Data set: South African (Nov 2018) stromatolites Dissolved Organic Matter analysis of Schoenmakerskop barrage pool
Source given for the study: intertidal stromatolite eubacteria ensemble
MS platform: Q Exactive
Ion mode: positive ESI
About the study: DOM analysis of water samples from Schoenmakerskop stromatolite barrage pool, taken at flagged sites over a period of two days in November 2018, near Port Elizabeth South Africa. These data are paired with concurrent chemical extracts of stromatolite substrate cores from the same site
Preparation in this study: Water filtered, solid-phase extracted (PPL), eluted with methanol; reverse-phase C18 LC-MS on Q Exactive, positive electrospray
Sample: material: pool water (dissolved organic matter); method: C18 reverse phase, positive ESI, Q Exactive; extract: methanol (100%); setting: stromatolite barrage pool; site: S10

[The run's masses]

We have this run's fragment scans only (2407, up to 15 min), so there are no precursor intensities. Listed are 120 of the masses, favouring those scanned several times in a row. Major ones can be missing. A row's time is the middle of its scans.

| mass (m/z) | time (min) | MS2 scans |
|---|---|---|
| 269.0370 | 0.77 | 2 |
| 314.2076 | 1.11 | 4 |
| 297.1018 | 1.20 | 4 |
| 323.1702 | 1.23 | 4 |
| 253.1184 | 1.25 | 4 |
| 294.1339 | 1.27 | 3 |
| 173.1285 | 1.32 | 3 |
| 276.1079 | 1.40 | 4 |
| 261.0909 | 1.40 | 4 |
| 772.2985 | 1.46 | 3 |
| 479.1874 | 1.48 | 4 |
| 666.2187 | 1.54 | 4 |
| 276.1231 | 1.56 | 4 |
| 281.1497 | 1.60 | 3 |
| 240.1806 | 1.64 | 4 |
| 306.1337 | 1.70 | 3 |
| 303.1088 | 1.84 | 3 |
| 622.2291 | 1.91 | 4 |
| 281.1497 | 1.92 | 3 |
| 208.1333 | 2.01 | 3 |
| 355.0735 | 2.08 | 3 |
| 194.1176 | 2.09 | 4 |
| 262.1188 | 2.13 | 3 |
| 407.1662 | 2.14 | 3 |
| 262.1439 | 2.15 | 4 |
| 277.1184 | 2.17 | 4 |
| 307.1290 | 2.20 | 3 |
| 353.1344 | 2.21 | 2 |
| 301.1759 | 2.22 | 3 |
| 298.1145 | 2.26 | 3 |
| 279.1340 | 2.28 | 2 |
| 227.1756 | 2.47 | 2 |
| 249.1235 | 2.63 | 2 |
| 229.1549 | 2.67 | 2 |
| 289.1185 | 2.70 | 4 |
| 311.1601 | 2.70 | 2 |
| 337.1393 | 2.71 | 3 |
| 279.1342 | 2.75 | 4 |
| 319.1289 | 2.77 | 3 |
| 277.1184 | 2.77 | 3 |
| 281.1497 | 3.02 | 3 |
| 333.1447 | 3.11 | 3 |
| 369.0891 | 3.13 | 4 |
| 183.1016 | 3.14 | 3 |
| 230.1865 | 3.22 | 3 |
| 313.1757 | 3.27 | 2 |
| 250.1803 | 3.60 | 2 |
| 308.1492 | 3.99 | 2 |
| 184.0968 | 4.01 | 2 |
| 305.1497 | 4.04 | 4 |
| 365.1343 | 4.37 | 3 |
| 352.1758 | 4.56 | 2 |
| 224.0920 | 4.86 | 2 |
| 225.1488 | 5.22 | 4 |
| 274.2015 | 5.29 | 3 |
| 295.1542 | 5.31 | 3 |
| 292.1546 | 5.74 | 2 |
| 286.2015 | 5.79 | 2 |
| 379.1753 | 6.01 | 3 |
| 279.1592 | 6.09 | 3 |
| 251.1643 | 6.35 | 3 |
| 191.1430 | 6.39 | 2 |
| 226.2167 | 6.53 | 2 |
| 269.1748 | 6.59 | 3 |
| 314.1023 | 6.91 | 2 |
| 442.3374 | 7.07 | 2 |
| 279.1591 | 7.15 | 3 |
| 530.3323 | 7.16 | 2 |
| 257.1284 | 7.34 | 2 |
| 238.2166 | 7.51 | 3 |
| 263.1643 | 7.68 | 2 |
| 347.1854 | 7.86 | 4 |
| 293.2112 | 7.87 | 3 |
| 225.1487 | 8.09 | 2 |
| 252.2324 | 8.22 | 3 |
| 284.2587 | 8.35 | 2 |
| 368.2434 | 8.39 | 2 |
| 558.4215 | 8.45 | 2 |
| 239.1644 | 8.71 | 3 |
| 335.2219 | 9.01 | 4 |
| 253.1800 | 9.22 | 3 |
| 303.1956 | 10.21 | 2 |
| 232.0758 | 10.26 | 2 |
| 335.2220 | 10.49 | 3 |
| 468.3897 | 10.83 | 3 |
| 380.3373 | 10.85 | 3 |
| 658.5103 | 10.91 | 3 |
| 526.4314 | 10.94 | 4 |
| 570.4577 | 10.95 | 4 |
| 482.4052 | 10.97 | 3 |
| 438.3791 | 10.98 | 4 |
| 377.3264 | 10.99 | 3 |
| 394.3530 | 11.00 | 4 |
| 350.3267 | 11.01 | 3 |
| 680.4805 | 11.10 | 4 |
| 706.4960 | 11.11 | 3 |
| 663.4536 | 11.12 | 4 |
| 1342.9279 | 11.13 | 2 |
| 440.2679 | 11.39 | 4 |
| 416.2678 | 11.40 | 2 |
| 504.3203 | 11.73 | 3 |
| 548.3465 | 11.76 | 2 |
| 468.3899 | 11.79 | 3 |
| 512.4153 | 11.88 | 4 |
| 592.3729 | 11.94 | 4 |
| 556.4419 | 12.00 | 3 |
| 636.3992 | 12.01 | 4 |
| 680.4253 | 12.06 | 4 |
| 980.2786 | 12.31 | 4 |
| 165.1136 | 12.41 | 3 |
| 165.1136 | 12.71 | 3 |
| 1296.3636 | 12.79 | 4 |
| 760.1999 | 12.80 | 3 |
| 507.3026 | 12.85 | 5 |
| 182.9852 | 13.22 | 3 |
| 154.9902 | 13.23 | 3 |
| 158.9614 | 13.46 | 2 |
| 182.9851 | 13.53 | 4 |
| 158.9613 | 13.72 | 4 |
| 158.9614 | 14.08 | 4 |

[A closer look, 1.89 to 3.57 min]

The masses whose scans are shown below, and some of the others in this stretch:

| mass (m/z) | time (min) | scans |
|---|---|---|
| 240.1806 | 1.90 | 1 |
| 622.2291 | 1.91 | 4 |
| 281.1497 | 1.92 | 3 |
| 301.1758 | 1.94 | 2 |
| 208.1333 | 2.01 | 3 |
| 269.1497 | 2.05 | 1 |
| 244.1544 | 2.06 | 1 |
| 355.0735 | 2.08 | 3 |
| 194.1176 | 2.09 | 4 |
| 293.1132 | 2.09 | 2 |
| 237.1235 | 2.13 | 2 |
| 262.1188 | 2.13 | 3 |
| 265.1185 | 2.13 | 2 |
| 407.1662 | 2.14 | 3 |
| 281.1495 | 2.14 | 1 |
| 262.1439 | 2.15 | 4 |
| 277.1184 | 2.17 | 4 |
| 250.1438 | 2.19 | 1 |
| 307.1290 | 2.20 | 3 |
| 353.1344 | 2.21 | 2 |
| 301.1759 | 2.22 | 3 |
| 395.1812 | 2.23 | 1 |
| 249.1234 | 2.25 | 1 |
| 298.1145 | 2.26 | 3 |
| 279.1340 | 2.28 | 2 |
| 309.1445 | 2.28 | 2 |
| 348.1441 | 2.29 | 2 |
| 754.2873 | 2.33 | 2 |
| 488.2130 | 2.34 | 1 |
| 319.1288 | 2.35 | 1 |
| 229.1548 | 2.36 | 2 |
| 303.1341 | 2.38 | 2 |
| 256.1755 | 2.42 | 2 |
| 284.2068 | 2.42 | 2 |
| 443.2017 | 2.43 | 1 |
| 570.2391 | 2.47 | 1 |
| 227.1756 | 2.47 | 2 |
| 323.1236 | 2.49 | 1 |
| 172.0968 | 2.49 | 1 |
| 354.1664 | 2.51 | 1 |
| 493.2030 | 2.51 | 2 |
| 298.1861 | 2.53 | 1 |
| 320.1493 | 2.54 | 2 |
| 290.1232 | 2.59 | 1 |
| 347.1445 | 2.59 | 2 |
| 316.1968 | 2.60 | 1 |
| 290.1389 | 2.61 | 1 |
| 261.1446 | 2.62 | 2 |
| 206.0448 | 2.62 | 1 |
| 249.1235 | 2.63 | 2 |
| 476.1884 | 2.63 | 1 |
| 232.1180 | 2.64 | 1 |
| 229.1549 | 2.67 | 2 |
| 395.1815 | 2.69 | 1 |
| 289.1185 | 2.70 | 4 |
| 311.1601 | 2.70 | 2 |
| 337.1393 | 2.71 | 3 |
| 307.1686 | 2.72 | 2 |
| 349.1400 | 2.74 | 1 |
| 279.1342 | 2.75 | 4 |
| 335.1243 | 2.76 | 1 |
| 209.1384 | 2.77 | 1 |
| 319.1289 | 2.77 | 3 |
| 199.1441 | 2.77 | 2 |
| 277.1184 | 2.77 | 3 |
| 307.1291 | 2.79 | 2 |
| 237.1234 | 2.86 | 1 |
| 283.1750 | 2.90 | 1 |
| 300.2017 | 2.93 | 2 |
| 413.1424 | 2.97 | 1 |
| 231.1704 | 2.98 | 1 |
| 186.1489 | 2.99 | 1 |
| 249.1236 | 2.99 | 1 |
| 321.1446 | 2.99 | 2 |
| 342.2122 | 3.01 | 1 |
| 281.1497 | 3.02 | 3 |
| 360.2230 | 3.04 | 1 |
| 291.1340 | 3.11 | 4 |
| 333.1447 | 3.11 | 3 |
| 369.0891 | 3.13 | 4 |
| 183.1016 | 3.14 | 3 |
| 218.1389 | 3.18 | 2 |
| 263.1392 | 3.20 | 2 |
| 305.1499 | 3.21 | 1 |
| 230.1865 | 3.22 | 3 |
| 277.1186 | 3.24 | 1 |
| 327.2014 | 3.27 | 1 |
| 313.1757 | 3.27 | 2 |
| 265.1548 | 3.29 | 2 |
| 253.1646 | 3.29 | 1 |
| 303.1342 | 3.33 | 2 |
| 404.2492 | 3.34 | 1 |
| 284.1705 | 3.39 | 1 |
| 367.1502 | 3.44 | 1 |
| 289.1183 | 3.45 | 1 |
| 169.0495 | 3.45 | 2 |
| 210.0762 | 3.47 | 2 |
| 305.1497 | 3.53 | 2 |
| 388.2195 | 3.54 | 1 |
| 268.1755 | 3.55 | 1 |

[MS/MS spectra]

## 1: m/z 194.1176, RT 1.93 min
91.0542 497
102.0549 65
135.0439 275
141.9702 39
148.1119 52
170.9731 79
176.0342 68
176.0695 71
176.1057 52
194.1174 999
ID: Composition C11H16NO2+; not identified further. Confidence 1.00.
Chance of each structure for C11H16NO2 [M]+:
- benzyl-(carboxymethyl)-dimethylazanium, C[N+](C)(CC(=O)O)Cc1ccccc1, p=0.06
- (4-carboxyphenyl)methyl-trimethylazanium, C[N+](C)(C)Cc1ccc(C(=O)O)cc1, p=0.04
- not listed, p=0.90
Peak formulas, by exact mass:
- 194.1174 = C11H16NO2+ precursor
- 148.1119 = C10H14N+
- 135.0439 = C8H7O2+
- 102.0549 = C4H8NO2+
- 91.0542 = C7H7+

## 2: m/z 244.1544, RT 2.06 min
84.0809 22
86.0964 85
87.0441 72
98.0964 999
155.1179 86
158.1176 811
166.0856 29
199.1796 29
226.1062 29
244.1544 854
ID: Composition C12H22NO4+; not identified further. Confidence 0.98.
Peak formulas, by exact mass:
- 244.1544 = C12H22NO4+ precursor
- 158.1176 = C8H16NO2+
- 98.0964 = C6H12N+
- 87.0441 = C4H7O2+
- 86.0964 = C5H12N+

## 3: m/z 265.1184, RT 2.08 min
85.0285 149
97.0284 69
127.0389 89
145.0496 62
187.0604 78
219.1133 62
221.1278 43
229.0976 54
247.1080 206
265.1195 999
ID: Level 4: C13H16N2O4 | [M+H]+.
Peak formulas, by exact mass:
- 265.1195 = C13H17N2O4+ precursor
- 247.1080 = C13H15N2O3+
- 229.0976 = C13H13N2O2+
- 221.1278 = C12H17N2O2+
- 219.1133 = C12H15N2O2+
- 145.0496 = C6H9O4+
- 127.0389 = C6H7O3+
- 97.0284 = C5H5O2+
- 85.0285 = C4H5O2+

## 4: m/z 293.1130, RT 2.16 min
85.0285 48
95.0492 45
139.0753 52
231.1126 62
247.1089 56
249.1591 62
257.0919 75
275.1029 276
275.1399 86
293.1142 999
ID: Composition C14H17N2O5+; not identified further. Confidence 0.99.
Peak formulas, by exact mass:
- 293.1142 = C14H17N2O5+ precursor
- 275.1029 = C14H15N2O4+
- 257.0919 = C14H13N2O3+
- 231.1126 = C13H15N2O2+
- 139.0753 = C8H11O2+
- 95.0492 = C6H7O+
- 85.0285 = C4H5O2+

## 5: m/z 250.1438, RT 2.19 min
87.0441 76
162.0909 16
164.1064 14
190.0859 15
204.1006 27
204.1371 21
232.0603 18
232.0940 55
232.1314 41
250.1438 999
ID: Composition C14H20NO3+; not identified further. Confidence 0.99.
Peak formulas, by exact mass:
- 250.1438 = C14H20NO3+ precursor
- 190.0859 = C11H12NO2+
- 164.1064 = C10H14NO+
- 162.0909 = C10H12NO+
- 87.0441 = C4H7O2+

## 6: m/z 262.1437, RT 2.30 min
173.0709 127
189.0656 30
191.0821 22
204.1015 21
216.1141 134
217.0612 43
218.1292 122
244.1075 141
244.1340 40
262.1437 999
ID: Tentative composition C15H20NO3+.

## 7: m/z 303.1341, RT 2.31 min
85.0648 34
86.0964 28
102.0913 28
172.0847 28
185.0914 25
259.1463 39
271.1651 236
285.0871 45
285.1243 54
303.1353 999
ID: Composition C16H19N2O4+; not identified further. This scan alone may not settle the call.

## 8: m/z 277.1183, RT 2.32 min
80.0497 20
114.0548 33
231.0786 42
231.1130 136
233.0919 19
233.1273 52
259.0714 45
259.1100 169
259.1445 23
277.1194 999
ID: Composition C14H17N2O4+; not identified further. This scan alone may not settle the call.

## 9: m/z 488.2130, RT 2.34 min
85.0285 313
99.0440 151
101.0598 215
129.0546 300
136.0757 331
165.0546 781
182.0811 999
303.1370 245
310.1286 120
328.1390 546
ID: Ion C22H34NO11+, likely [M+H]+ of C22H33NO11; structure open. Confidence 0.98.
Peak formulas, by exact mass:
- 328.1390 = C15H22NO7+
- 310.1286 = C15H20NO6+
- 182.0811 = C9H12NO3+
- 165.0546 = C9H9O3+
- 136.0757 = C8H10NO+
- 129.0546 = C6H9O3+
- 101.0598 = C5H9O2+
- 99.0440 = C5H7O2+
- 85.0285 = C4H5O2+

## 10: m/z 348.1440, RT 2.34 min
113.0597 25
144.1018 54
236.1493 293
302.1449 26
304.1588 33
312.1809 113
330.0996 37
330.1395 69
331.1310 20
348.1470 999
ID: By mass alone: 144.1018 C7H14NO2+, 113.0597 C6H9O2+. No confident formula. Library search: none.

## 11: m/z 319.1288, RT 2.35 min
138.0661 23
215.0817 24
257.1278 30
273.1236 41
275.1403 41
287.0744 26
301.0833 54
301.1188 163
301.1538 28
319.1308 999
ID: Neutral losses: H2O to 301.1188, CH2O2 to 273.1236. By mass alone: 138.0661 C6H8N3O+. No confident formula. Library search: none.

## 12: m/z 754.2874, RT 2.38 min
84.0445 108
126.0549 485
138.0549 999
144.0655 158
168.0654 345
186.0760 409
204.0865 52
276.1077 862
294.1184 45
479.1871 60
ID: Tentatively CC(=O)NC1C(OC2C(CO)OC(O)C(NC(C)=O)C2OC(C)C(=O)O)OC(CO)C(OC2OC(CO)C(O)C(OC(C)C(=O)O)C2NC(C)=O)C1O or a related isomer (C30H49N3O20, [M+H-H2O]+). Confidence 0.52. Likely class: Organooxygen compounds.
Chance of each structure for C30H49N3O20 [M+H-H2O]+:
- CC(=O)NC1C(OC2C(CO)OC(O)C(NC(C)=O)C2OC(C)C(=O)O)OC(CO)C(OC2OC(CO)C(O)C(OC(C)C(=O)O)C2NC(C)=O)C1O, p=0.23
- not listed, p=0.77
Peak formulas, by exact mass:
- 479.1871 = C19H31N2O12+
- 294.1184 = C11H20NO8+
- 276.1077 = C11H18NO7+
- 204.0865 = C8H14NO5+
- 186.0760 = C8H12NO4+
- 168.0654 = C8H10NO3+
- 144.0655 = C6H10NO3+
- 138.0549 = C7H8NO2+
- 126.0549 = C6H8NO2+
- 84.0445 = C4H6NO+

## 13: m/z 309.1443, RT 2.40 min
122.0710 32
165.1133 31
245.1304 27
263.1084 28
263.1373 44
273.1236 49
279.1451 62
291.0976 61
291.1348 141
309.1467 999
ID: Neutral losses: H2O to 291.1348, 2 H2O to 273.1236. By mass alone: 165.1133 C8H13N4+, 122.0710 C6H8N3+. No confident formula. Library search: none.

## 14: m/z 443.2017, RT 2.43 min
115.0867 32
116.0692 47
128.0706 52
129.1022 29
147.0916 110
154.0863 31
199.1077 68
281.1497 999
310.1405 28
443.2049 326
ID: Tentative composition C20H31N2O9+. Confidence 0.68.
Peak formulas, by exact mass:
- 443.2049 = C20H31N2O9+ precursor
- 281.1497 = C14H21N2O4+
- 199.1077 = C9H15N2O3+
- 147.0916 = C9H11N2+
- 128.0706 = C6H10NO2+

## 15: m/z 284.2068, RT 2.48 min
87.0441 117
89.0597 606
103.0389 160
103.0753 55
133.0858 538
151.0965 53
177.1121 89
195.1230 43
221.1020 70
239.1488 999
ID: Tentatively 3,6,9,12,15-Pentaoxaheptadecan-1-ol, CCOCCOCCOCCOCCOCCO (C12H26O6, [M+NH4]+). Confidence 0.53. Likely class: Organooxygen compounds.
Chance of each structure for C12H26O6 [M+NH4]+:
- 3,6,9,12,15-Pentaoxaheptadecan-1-ol, CCOCCOCCOCCOCCOCCO, p=0.53
- not listed, p=0.47
Peak formulas, by exact mass:
- 239.1488 = C10H23O6+
- 195.1230 = C8H19O5+
- 151.0965 = C6H15O4+
- 133.0858 = C6H13O3+
- 103.0753 = C5H11O2+
- 103.0389 = C4H7O3+
- 89.0597 = C4H9O2+
- 87.0441 = C4H7O2+

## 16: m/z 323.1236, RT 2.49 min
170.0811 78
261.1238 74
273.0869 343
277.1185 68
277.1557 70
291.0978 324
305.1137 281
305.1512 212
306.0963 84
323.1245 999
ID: Composition C15H19N2O6+; not identified further. Confidence 0.99.
Peak formulas, by exact mass:
- 323.1245 = C15H19N2O6+ precursor
- 306.0963 = C15H16NO6+
- 305.1137 = C15H17N2O5+
- 291.0978 = C14H15N2O5+
- 277.1185 = C14H17N2O4+
- 273.0869 = C14H13N2O4+
- 261.1238 = C14H17N2O3+
- 170.0811 = C8H12NO3+

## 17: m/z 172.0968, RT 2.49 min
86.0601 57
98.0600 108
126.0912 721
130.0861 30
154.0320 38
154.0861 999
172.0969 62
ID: Ion C8H14NO3+, likely [M+H]+ of C8H13NO3; structure open. Confidence 0.98.
Chance of each structure for C8H13NO3 [M+H]+:
- 4-oxo-4-pyrrolidin-1-ylbutanoic acid, O=C(O)CCC(=O)N1CCCC1, p=0.17
- 4-(2-oxopyrrolidin-1-yl)butanoic acid, O=C(O)CCCN1CCCC1=O, p=0.04
- not listed, p=0.79
Peak formulas, by exact mass:
- 172.0969 = C8H14NO3+ precursor
- 154.0861 = C8H12NO2+
- 126.0912 = C7H12NO+
- 98.0600 = C5H8NO+
- 86.0601 = C4H8NO+

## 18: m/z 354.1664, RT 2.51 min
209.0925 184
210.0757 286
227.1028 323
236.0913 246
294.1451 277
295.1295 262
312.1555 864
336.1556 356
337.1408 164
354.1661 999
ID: Composition C16H24N3O6+; not identified further. Confidence 0.94.
Peak formulas, by exact mass:
- 354.1661 = C16H24N3O6+ precursor
- 336.1556 = C16H22N3O5+
- 312.1555 = C14H22N3O5+
- 295.1295 = C14H19N2O5+
- 294.1451 = C14H20N3O4+
- 236.0913 = C12H14NO4+
- 227.1028 = C10H15N2O4+
- 210.0757 = C10H12NO4+
- 209.0925 = C10H13N2O3+

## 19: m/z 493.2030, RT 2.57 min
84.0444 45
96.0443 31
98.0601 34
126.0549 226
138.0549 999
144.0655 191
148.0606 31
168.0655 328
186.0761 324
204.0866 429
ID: Composition C20H33N2O12+; not identified further. Confidence 1.00. Likely class: Organooxygen compounds.
Peak formulas, by exact mass:
- 204.0866 = C8H14NO5+
- 186.0761 = C8H12NO4+
- 168.0655 = C8H10NO3+
- 144.0655 = C6H10NO3+
- 138.0549 = C7H8NO2+
- 126.0549 = C6H8NO2+
- 84.0444 = C4H6NO+

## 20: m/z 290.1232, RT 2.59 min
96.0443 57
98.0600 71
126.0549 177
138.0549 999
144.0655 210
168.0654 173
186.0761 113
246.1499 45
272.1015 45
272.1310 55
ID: Composition C12H20NO7+; not identified further. Confidence 1.00. Likely class: Organooxygen compounds.
Peak formulas, by exact mass:
- 186.0761 = C8H12NO4+
- 168.0654 = C8H10NO3+
- 144.0655 = C6H10NO3+
- 138.0549 = C7H8NO2+
- 126.0549 = C6H8NO2+
- 98.0600 = C5H8NO+
- 96.0443 = C5H6NO+

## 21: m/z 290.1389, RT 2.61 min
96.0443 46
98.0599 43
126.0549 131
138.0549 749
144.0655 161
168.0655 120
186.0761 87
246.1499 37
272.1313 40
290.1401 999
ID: Composition C16H20NO4+; not identified further. Confidence 0.97.
Peak formulas, by exact mass:
- 290.1401 = C16H20NO4+ precursor
- 186.0761 = C8H12NO4+
- 168.0655 = C8H10NO3+
- 144.0655 = C6H10NO3+
- 138.0549 = C7H8NO2+
- 126.0549 = C6H8NO2+
- 98.0599 = C5H8NO+
- 96.0443 = C5H6NO+

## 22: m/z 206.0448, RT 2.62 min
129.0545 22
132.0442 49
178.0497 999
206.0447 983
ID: Ion C10H8NO4+, likely [M+H]+ of C10H7NO4; structure open. Confidence 0.98. Likely class: Quinolines and derivatives.
Chance of each structure for C10H7NO4 [M+H]+:
- xanthurenic acid, O=C(O)c1cc(O)c2cccc(O)c2n1, p=0.26
- not listed, p=0.74
Peak formulas, by exact mass:
- 206.0447 = C10H8NO4+ precursor
- 178.0497 = C9H8NO3+
- 132.0442 = C8H6NO+

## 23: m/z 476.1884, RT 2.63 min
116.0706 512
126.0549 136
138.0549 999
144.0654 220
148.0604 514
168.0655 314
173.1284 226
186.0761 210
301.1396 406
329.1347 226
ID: [M+H]+ of C19H29N3O11. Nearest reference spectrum (anNAM)-Ae, CC(=O)NC1C2OCC(O2)C(O)C1OC(C)C(=O)NC(C)C(=O)NC(CCC(=O)O)C(=O)O; the fit is partial, so an isomer is as likely. Class: Organic acids and derivatives > Carboxylic acids and derivatives.
Peak formulas, by exact mass:
- 329.1347 = C14H21N2O7+
- 301.1396 = C13H21N2O6+
- 186.0761 = C8H12NO4+
- 168.0655 = C8H10NO3+
- 148.0604 = C5H10NO4+
- 144.0654 = C6H10NO3+
- 138.0549 = C7H8NO2+
- 126.0549 = C6H8NO2+
- 116.0706 = C5H10NO2+

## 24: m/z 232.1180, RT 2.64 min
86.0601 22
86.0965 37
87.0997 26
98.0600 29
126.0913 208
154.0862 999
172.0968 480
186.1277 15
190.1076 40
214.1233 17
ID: Ion C10H18NO5+, likely [M+H]+ of C10H17NO5; structure open. Confidence 0.90. Likely class: Carboxylic acids and derivatives.
Peak formulas, by exact mass:
- 172.0968 = C8H14NO3+
- 154.0862 = C8H12NO2+
- 126.0913 = C7H12NO+

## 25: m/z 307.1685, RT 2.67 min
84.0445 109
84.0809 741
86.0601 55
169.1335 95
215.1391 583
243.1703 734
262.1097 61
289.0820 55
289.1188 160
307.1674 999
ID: C13H27N2O4S+ fits the precursor's mass; [M+H]+ of C13H26N2O4S. Structure not assigned.
Peak formulas, by exact mass:
- 307.1674 = C13H27N2O4S+ precursor
- 262.1097 = C11H20NO4S+
- 243.1703 = C12H23N2O3+
- 215.1391 = C10H19N2O3+
- 169.1335 = C9H17N2O+
- 86.0601 = C4H8NO+
- 84.0809 = C5H10N+
- 84.0445 = C4H6NO+

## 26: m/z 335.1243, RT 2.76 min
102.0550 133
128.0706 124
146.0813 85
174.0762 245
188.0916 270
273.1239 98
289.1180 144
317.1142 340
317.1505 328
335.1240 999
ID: Tentative composition C16H19N2O6+. Confidence 0.65.
Peak formulas, by exact mass:
- 335.1240 = C16H19N2O6+ precursor
- 289.1180 = C15H17N2O4+
- 273.1239 = C15H17N2O3+
- 188.0916 = C8H14NO4+
- 174.0762 = C7H12NO4+
- 146.0813 = C6H12NO3+
- 128.0706 = C6H10NO2+
- 102.0550 = C4H8NO2+

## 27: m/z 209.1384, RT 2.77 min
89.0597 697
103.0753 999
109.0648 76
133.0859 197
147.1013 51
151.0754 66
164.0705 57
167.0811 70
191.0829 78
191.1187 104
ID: Ion C9H21O5+, likely [M+H]+ of C9H20O5; structure open. Confidence 0.98.
Chance of each structure for C9H20O5 [M+H]+:
- COCCOCCOCCOCCO, p=0.44
- not listed, p=0.56
Peak formulas, by exact mass:
- 147.1013 = C7H15O3+
- 133.0859 = C6H13O3+
- 109.0648 = C7H9O+
- 103.0753 = C5H11O2+
- 89.0597 = C4H9O2+

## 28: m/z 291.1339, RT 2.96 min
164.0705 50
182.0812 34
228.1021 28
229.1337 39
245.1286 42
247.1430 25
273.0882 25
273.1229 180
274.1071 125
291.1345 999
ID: Composition C15H19N2O4+; not identified further. Confidence 0.99.
Peak formulas, by exact mass:
- 291.1345 = C15H19N2O4+ precursor
- 274.1071 = C15H16NO4+
- 273.1229 = C15H17N2O3+
- 245.1286 = C14H17N2O2+
- 229.1337 = C14H17N2O+
- 228.1021 = C14H14NO2+
- 182.0812 = C9H12NO3+
- 164.0705 = C9H10NO2+

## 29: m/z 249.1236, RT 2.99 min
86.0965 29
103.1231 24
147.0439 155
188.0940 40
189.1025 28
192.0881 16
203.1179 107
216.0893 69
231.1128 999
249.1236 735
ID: Composition C13H17N2O3+; not identified further. Confidence 1.00.
Peak formulas, by exact mass:
- 249.1236 = C13H17N2O3+ precursor
- 231.1128 = C13H15N2O2+
- 203.1179 = C12H15N2O+
- 147.0439 = C9H7O2+

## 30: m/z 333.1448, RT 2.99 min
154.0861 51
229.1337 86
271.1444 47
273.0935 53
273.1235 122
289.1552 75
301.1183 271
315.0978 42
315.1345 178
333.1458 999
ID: Ion C17H21N2O5+, likely [M+H]+ of C17H20N2O5; structure open. Confidence 0.89.
Peak formulas, by exact mass:
- 333.1458 = C17H21N2O5+ precursor
- 315.1345 = C17H19N2O4+
- 301.1183 = C16H17N2O4+
- 289.1552 = C16H21N2O3+
- 273.1235 = C15H17N2O3+
- 271.1444 = C16H19N2O2+
- 229.1337 = C14H17N2O+
- 154.0861 = C8H12NO2+

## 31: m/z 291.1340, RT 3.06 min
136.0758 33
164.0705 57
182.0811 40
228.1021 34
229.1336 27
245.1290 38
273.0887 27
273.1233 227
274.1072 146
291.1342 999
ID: Composition C15H19N2O4+; not identified further. Confidence 0.99.
Peak formulas, by exact mass:
- 291.1342 = C15H19N2O4+ precursor
- 274.1072 = C15H16NO4+
- 273.1233 = C15H17N2O3+
- 245.1290 = C14H17N2O2+
- 229.1336 = C14H17N2O+
- 228.1021 = C14H14NO2+
- 182.0811 = C9H12NO3+
- 164.0705 = C9H10NO2+
- 136.0758 = C8H10NO+

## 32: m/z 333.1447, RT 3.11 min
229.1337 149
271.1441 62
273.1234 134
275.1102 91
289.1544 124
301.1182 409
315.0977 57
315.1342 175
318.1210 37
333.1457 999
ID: Composition C17H21N2O5+; not identified further. Confidence 0.98.
Peak formulas, by exact mass:
- 333.1457 = C17H21N2O5+ precursor
- 315.1342 = C17H19N2O4+
- 301.1182 = C16H17N2O4+
- 289.1544 = C16H21N2O3+
- 273.1234 = C15H17N2O3+
- 271.1441 = C16H19N2O2+
- 229.1337 = C14H17N2O+

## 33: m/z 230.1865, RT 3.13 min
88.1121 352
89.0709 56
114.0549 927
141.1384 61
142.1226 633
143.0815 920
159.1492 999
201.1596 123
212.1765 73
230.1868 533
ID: Ion C11H24N3O2+, likely [M+H]+ of C11H23N3O2; structure open. Confidence 0.99. Likely class: Carboxylic acids and derivatives.
Peak formulas, by exact mass:
- 230.1868 = C11H24N3O2+ precursor
- 212.1765 = C11H22N3O+
- 201.1596 = C10H21N2O2+
- 159.1492 = C8H19N2O+
- 143.0815 = C6H11N2O2+
- 142.1226 = C8H16NO+
- 141.1384 = C8H17N2+
- 114.0549 = C5H8NO2+
- 89.0709 = C3H9N2O+
- 88.1121 = C5H14N+

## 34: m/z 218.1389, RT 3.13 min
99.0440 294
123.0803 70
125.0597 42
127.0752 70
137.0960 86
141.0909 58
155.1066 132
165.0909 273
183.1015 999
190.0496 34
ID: Ion C10H20NO4+, likely [M+NH4]+ of C10H16O4; structure open. Confidence 0.99.
Chance of each structure for C10H16O4 [M+NH4]+:
- 6,9-dioxo-decanoic acid, CC(=O)CCC(=O)CCCCC(=O)O, p=0.22
- not listed, p=0.78
Peak formulas, by exact mass:
- 183.1015 = C10H15O3+
- 165.0909 = C10H13O2+
- 155.1066 = C9H15O2+
- 141.0909 = C8H13O2+
- 137.0960 = C9H13O+
- 127.0752 = C7H11O2+
- 125.0597 = C7H9O2+
- 123.0803 = C8H11O+
- 99.0440 = C5H7O2+

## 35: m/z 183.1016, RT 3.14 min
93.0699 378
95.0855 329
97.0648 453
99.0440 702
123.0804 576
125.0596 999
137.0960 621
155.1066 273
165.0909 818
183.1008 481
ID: Appears at about the same time as scan 34, and the two masses fit one molecule, C10H16O4, as [M+NH4]+ there and [M+H-H2O]+ here. That would make the ion C10H15O3+.
Peak formulas, by exact mass:
- 183.1008 = C10H15O3+ precursor
- 165.0909 = C10H13O2+
- 155.1066 = C9H15O2+
- 137.0960 = C9H13O+
- 125.0596 = C7H9O2+
- 123.0804 = C8H11O+
- 99.0440 = C5H7O2+
- 97.0648 = C6H9O+
- 95.0855 = C7H11+
- 93.0699 = C7H9+

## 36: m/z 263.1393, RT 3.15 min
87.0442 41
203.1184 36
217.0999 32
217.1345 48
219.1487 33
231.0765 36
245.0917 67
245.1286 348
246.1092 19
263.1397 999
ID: Composition C14H19N2O3+; not identified further. Confidence 0.99.
Peak formulas, by exact mass:
- 263.1397 = C14H19N2O3+ precursor
- 245.1286 = C14H17N2O2+
- 219.1487 = C13H19N2O+
- 217.1345 = C13H17N2O+
- 203.1184 = C12H15N2O+
- 87.0442 = C4H7O2+

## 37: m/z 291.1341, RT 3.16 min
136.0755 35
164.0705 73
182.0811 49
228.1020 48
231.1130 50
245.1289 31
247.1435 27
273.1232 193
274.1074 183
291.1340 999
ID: Composition C15H19N2O4+; not identified further. Confidence 0.99.
Peak formulas, by exact mass:
- 291.1340 = C15H19N2O4+ precursor
- 274.1074 = C15H16NO4+
- 273.1232 = C15H17N2O3+
- 247.1435 = C14H19N2O2+
- 245.1289 = C14H17N2O2+
- 231.1130 = C13H15N2O2+
- 228.1020 = C14H14NO2+
- 182.0811 = C9H12NO3+
- 164.0705 = C9H10NO2+
- 136.0755 = C8H10NO+

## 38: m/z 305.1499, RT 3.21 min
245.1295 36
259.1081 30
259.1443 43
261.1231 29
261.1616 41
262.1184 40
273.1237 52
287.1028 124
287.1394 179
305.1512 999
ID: Composition C16H21N2O4+; not identified further. Confidence 0.97.
Peak formulas, by exact mass:
- 305.1512 = C16H21N2O4+ precursor
- 287.1394 = C16H19N2O3+
- 273.1237 = C15H17N2O3+
- 261.1231 = C14H17N2O3+
- 259.1443 = C15H19N2O2+
- 259.1081 = C14H15N2O3+

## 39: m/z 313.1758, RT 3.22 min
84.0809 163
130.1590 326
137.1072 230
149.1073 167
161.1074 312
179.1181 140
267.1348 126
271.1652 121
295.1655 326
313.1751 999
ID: Ion C15H25N2O5+, likely [M+H]+ of C15H24N2O5; structure open. Confidence 0.98. Likely class: Benzene and substituted derivatives.
Chance of each structure for C15H24N2O5 [M+H]+:
- CC(=O)Nc1cc(C)c(C)cc1NCC(O)C(O)C(O)CO (in silico), p=0.12
- not listed, p=0.88
Peak formulas, by exact mass:
- 313.1751 = C15H25N2O5+ precursor
- 295.1655 = C15H23N2O4+
- 271.1652 = C13H23N2O4+
- 267.1348 = C13H19N2O4+
- 179.1181 = C10H15N2O+
- 161.1074 = C10H13N2+
- 149.1073 = C9H13N2+
- 137.1072 = C8H13N2+
- 130.1590 = C8H20N+
- 84.0809 = C5H10N+

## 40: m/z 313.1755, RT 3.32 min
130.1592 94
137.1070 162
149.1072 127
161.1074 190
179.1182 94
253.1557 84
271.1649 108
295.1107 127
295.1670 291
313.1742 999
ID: Ion C15H25N2O5+, likely [M+H]+ of C15H24N2O5; structure open. Confidence 0.89. Likely class: Benzene and substituted derivatives. This scan alone may not settle the call.
Chance of each structure for C15H24N2O5 [M+H]+:
- CC(=O)Nc1cc(C)c(C)cc1NCC(O)C(O)C(O)CO (in silico), p=0.10
- not listed, p=0.90
Peak formulas, by exact mass:
- 313.1742 = C15H25N2O5+ precursor
- 271.1649 = C13H23N2O4+
- 179.1182 = C10H15N2O+
- 161.1074 = C10H13N2+
- 149.1072 = C9H13N2+
- 137.1070 = C8H13N2+
- 130.1592 = C8H20N+

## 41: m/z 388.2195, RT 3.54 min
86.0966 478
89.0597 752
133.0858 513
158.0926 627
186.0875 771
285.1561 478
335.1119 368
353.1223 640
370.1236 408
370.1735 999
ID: Ion C16H30N5O6+, likely [M+H]+ of C16H29N5O6; structure open. This scan alone may not settle the call. Confidence 0.86.
Peak formulas, by exact mass:
- 285.1561 = C12H21N4O4+
- 186.0875 = C7H12N3O3+
- 158.0926 = C6H12N3O2+
- 133.0858 = C6H13O3+
- 89.0597 = C4H9O2+
- 86.0966 = C5H12N+

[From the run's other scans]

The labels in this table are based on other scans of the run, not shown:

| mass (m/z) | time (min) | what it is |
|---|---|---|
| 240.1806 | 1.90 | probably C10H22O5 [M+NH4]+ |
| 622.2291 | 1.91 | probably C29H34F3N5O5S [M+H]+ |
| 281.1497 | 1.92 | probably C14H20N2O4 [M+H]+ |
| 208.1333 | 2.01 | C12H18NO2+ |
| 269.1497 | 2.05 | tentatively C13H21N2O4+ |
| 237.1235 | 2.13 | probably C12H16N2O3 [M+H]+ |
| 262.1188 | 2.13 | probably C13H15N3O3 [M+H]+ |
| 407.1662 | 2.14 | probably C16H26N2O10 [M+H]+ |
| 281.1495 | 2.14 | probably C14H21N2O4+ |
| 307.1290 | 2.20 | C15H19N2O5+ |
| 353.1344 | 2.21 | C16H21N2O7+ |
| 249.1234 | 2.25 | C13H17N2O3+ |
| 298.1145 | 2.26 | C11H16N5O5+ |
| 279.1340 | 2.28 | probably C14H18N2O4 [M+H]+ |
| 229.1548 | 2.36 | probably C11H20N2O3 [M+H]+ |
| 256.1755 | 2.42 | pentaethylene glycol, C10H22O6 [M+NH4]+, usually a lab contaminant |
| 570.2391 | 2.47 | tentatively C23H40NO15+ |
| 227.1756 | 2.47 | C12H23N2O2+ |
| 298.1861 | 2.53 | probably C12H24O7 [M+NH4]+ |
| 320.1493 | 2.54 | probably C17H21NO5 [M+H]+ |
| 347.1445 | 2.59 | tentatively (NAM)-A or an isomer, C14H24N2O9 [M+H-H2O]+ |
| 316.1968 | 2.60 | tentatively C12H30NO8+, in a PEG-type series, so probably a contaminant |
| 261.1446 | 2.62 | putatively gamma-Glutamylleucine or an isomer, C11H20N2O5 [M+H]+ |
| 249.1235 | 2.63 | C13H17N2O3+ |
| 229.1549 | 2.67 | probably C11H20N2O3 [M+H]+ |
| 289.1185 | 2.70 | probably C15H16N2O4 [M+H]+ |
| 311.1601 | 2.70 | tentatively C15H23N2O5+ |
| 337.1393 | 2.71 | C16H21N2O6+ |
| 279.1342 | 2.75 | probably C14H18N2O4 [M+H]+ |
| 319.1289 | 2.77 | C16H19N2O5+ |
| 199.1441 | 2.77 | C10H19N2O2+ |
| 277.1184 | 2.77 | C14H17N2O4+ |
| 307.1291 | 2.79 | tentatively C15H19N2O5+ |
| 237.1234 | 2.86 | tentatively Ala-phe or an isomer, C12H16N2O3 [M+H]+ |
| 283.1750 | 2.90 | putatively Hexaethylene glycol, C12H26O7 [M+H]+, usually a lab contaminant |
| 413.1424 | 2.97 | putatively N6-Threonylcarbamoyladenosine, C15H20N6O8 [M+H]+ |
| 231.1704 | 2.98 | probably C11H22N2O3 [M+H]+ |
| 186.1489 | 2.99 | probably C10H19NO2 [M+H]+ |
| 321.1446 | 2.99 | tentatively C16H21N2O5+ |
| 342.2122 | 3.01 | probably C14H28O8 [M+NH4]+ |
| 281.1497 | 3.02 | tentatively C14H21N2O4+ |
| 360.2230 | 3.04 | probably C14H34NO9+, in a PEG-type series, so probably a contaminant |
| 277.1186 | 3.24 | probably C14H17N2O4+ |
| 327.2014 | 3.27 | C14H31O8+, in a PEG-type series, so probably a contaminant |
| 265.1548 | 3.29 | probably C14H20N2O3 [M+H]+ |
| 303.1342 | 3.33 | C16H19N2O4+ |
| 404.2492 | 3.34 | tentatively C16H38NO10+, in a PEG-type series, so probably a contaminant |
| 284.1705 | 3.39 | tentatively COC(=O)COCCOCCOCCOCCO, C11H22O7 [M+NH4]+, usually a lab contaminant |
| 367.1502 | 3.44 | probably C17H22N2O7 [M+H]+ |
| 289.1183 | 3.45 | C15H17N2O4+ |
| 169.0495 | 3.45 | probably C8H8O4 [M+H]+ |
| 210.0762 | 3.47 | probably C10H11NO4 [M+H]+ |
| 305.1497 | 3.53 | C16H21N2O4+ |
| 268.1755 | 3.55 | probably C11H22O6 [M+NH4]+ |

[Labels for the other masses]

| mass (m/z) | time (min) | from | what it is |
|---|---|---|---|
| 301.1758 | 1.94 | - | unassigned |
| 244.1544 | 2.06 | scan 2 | C12H22NO4+ |
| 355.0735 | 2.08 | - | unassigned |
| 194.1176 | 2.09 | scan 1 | C11H16NO2+ |
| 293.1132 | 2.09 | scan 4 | C14H17N2O5+ |
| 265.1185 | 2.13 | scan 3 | probably C13H16N2O4 [M+H]+ |
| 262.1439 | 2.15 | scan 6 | tentatively C15H20NO3+ |
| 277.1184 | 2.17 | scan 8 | probably C14H17N2O4+ |
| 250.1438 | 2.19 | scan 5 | C14H20NO3+ |
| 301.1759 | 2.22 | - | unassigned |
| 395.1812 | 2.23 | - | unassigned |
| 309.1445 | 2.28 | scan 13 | unassigned |
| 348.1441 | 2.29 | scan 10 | unassigned |
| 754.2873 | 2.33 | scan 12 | tentatively CC(=O)NC1C(OC2C(CO)OC(O)C(NC(C)=O)C2OC(C)C(=O)O)OC(CO)C(OC2OC(CO)C(O)C(OC(C)C(=O)O)C2NC(C)=O)C1O or an isomer, C30H49N3O20 [M+H-H2O]+ |
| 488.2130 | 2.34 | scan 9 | probably C22H33NO11 [M+H]+ |
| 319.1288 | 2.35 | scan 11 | unassigned |
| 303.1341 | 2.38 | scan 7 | probably C16H19N2O4+ |
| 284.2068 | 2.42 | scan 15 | tentatively 3,6,9,12,15-Pentaoxaheptadecan-1-ol, C12H26O6 [M+NH4]+, usually a lab contaminant |
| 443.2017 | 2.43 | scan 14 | tentatively C20H31N2O9+ |
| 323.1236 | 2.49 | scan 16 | C15H19N2O6+ |
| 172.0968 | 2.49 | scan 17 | probably C8H13NO3 [M+H]+ |
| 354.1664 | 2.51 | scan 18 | C16H24N3O6+ |
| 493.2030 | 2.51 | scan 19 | C20H33N2O12+ |
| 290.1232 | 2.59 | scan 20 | C12H20NO7+ |
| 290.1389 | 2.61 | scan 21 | C16H20NO4+ |
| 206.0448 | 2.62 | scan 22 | probably C10H7NO4 [M+H]+ |
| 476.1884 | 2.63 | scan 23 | tentatively (anNAM)-Ae or an isomer, C19H29N3O11 [M+H]+ |
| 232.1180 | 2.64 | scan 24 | probably C10H17NO5 [M+H]+ |
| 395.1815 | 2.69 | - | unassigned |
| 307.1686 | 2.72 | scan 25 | probably C13H26N2O4S [M+H]+ |
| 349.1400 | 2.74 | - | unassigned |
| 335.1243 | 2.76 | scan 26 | tentatively C16H19N2O6+ |
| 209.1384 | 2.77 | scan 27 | probably C9H20O5 [M+H]+ |
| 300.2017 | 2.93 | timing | probably [M+NH4]+ of the molecule that gives 283.1750 (putatively Hexaethylene glycol), usually a lab contaminant |
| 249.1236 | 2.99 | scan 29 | C13H17N2O3+ |
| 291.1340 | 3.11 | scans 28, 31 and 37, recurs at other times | C15H19N2O4+ (perhaps background, or a peak's tail) |
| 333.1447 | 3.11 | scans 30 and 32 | probably C17H20N2O5 [M+H]+ |
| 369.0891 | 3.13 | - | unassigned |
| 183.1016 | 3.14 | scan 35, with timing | probably [M+H-H2O]+ of the molecule that gives 218.1389 (C10H16O4) |
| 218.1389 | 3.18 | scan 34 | probably C10H16O4 [M+NH4]+ |
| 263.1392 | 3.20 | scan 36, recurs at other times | C14H19N2O3+ (perhaps background, or a peak's tail) |
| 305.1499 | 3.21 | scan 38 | C16H21N2O4+ |
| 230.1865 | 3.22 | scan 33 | probably C11H23N3O2 [M+H]+ |
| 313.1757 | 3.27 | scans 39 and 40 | probably C15H24N2O5 [M+H]+ |
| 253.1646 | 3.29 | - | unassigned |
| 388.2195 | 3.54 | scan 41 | probably C16H29N5O6 [M+H]+ |

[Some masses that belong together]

- At 2.90 min, 2 masses probably come from one molecule, putatively Hexaethylene glycol (C12H26O7), usually a lab contaminant: 283.1750 [M+H]+ and 300.2017 [M+NH4]+.
- At 3.18 min, 2 masses probably come from one molecule, C10H16O4: 218.1389 [M+NH4]+ and 183.1016 [M+H-H2O]+.